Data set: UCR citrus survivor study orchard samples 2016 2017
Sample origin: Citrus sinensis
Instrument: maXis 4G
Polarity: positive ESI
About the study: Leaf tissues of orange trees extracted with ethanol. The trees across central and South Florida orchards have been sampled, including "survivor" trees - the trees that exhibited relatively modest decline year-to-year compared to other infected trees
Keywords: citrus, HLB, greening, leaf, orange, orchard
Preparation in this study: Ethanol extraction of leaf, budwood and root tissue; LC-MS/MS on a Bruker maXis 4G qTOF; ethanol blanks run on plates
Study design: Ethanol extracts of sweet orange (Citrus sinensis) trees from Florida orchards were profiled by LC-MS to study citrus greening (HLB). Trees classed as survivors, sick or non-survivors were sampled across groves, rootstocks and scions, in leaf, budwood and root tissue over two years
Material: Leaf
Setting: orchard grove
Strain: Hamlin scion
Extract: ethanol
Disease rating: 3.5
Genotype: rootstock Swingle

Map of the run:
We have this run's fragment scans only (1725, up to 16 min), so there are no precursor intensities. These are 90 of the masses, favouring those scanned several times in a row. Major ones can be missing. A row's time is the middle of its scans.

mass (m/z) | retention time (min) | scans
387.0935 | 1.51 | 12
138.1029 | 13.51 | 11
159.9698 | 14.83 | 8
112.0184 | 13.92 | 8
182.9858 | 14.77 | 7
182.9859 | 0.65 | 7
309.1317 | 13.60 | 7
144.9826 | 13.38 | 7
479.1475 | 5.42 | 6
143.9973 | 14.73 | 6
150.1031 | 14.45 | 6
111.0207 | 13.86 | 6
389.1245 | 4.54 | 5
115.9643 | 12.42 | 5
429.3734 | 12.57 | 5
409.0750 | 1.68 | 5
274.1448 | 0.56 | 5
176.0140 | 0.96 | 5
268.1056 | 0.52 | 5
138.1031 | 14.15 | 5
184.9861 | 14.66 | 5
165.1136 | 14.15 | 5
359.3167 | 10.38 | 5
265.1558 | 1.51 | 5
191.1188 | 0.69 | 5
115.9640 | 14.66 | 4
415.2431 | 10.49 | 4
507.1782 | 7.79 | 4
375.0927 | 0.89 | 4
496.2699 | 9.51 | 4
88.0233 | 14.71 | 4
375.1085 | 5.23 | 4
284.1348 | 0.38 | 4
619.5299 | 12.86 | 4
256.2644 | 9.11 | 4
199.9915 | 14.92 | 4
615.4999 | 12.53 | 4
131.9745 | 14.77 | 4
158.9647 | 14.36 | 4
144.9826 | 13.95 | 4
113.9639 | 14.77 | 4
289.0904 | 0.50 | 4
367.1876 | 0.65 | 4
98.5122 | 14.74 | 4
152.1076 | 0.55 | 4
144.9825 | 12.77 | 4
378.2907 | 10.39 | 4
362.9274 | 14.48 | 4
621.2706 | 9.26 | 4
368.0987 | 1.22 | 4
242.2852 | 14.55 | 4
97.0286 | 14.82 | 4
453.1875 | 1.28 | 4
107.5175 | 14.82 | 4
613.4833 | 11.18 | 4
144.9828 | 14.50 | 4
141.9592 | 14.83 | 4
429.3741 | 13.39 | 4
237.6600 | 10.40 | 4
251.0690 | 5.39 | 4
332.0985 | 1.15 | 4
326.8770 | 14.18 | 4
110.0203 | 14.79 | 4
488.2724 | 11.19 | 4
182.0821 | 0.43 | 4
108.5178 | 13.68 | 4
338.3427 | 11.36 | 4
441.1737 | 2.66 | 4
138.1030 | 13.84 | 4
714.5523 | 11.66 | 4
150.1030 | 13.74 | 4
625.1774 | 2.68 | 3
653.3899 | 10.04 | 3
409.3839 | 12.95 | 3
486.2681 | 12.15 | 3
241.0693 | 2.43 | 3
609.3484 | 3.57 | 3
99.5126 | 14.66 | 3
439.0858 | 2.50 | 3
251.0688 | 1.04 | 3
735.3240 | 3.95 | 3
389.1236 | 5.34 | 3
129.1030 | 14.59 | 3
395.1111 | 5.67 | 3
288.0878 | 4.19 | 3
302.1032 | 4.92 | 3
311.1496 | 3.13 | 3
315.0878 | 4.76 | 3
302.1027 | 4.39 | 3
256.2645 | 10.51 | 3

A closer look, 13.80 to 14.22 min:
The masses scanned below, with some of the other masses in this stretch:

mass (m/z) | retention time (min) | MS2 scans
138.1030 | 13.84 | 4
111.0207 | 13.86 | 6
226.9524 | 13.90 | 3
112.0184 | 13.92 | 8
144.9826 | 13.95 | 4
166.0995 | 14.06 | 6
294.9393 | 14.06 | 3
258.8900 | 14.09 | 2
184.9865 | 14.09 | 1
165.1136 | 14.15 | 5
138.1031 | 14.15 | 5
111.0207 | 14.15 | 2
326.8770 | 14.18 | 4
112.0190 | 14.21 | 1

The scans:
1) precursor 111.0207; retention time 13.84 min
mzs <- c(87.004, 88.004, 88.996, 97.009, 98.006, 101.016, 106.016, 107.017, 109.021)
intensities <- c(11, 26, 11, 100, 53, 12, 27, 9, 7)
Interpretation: Ion formula probably C2H8O3P+. This scan alone may not settle the call. Much of the strong signal is not assigned to this ion.

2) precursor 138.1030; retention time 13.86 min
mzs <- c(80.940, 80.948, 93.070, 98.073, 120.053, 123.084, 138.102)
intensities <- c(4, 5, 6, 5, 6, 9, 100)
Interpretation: Composition C7H12N3+; not identified further. This scan alone may not settle the call.

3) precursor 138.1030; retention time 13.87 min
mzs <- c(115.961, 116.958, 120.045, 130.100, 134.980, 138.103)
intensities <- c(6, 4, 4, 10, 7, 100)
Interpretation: Ion formula probably C7H12N3+.

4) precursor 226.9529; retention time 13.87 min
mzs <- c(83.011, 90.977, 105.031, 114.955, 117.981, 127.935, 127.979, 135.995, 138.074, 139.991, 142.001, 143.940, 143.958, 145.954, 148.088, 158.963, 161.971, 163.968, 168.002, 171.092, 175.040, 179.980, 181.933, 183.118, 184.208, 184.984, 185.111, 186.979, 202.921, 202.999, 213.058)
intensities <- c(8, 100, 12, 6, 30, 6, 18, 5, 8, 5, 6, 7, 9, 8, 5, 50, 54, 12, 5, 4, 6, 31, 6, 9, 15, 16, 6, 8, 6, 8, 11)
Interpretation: Likely salt cluster ion. This scan alone may not settle the call.

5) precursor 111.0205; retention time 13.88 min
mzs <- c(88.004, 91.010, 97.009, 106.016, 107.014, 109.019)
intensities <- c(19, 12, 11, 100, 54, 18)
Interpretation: Ion formula probably C2H8O3P+. This scan alone may not settle the call.

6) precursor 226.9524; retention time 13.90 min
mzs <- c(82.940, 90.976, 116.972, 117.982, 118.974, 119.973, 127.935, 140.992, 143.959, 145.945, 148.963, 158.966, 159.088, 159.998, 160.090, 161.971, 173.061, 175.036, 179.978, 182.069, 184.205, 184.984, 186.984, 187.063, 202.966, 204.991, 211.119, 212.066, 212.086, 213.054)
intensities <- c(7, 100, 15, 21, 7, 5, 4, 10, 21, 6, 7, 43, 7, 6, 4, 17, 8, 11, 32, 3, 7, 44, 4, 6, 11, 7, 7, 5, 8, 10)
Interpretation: Likely salt cluster ion. This scan alone may not settle the call.

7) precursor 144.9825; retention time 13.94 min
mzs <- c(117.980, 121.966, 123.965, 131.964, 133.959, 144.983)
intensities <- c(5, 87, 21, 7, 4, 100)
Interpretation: Likely inorganic or metal-containing ion.

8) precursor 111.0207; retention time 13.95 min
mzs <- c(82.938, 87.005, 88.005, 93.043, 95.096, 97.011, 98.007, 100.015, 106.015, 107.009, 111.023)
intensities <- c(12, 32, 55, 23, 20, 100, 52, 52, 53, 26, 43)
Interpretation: Ion formula probably C2H8O3P+. This scan alone may not settle the call.

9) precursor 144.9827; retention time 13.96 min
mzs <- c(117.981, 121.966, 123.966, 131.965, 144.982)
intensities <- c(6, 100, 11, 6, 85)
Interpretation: Likely inorganic or metal-containing ion.

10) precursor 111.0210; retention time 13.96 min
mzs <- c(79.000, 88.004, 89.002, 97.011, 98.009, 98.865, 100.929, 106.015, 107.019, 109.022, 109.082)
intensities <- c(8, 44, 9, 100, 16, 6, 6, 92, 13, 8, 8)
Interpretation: Ion formula probably C2H8O3P+. This scan alone may not settle the call. Much of the strong signal is not assigned to this ion.

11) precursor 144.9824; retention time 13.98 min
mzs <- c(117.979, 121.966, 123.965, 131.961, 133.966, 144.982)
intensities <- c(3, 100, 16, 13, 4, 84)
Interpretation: Likely inorganic or metal-containing ion.

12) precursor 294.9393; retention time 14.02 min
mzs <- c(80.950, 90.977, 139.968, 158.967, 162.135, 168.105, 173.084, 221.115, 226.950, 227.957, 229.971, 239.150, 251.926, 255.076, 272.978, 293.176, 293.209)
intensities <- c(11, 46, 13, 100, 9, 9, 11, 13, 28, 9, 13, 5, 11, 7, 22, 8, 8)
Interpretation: Likely salt cluster ion.

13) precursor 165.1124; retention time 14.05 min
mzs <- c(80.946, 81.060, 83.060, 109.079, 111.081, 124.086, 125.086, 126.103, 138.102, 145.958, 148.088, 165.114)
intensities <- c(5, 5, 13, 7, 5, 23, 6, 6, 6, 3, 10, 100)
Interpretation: Ion formula probably C8H13N4+. This scan alone may not settle the call.
Peak formulas, by exact mass:
  m/z 83.060 C4H7N2+ (loss of C4H6N2)
  m/z 124.086 C6H10N3+ (loss of C2H3N)
  m/z 126.103 C6H12N3+ (loss of C2HN)
  m/z 138.102 C7H12N3+ (loss of HCN)
  m/z 148.088 C8H10N3+ (loss of NH3)
  m/z 165.114 precursor

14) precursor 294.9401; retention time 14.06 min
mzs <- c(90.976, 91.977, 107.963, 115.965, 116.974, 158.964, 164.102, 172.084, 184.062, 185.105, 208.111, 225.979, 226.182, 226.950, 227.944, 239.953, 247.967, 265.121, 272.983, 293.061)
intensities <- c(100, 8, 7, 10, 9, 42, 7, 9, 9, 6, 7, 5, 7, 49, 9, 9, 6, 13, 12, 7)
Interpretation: Likely salt cluster ion.

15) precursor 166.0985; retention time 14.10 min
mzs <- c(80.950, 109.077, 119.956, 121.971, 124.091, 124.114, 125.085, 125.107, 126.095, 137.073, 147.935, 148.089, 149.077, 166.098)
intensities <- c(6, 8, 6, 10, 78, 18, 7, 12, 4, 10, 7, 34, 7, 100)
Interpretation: Ion formula probably C8H12N3O+. This scan alone may not settle the call.

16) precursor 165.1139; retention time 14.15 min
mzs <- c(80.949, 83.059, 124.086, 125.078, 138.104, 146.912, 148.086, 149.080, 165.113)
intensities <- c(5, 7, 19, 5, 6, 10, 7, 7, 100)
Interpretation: Ion formula probably C8H13N4+. This scan alone may not settle the call.

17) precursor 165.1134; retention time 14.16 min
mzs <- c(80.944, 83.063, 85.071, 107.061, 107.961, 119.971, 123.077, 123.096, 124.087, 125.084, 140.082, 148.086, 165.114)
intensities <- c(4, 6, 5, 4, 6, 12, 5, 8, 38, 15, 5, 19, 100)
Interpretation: Composition C8H13N4+; not identified further. This scan alone may not settle the call.
Peak formulas, by exact mass:
  m/z 107.061 C6H7N2+ (loss of C2H6N2)
  m/z 124.087 C6H10N3+ (loss of C2H3N)
  m/z 148.086 C8H10N3+ (loss of NH3)
  m/z 165.114 precursor

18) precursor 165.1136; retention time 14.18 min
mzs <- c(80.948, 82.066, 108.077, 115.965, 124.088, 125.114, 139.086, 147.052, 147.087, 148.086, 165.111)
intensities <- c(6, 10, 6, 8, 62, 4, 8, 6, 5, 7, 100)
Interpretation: Ranked ion formulas (unconfirmed): C8H13N4+, score 0.59. If C8H13N4+: assigned product ions: 124.088 C6H10N3+, 82.066 C5H8N+.

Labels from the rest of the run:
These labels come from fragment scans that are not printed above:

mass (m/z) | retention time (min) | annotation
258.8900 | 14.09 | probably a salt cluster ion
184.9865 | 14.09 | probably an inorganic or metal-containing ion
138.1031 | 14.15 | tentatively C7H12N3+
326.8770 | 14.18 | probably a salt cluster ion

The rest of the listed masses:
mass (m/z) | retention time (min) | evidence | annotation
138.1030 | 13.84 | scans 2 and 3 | probably C7H12N3+
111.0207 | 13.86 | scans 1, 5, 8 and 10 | tentatively C2H8O3P+ (the spectrum may be mixed)
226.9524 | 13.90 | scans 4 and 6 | probably a salt cluster ion
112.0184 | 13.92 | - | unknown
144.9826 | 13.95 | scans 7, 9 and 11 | probably an inorganic or metal-containing ion
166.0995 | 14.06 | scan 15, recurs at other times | tentatively C8H12N3O+ (perhaps background, or a peak's tail)
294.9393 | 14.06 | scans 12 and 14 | probably a salt cluster ion
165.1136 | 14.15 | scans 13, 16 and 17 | tentatively C8H13N4+
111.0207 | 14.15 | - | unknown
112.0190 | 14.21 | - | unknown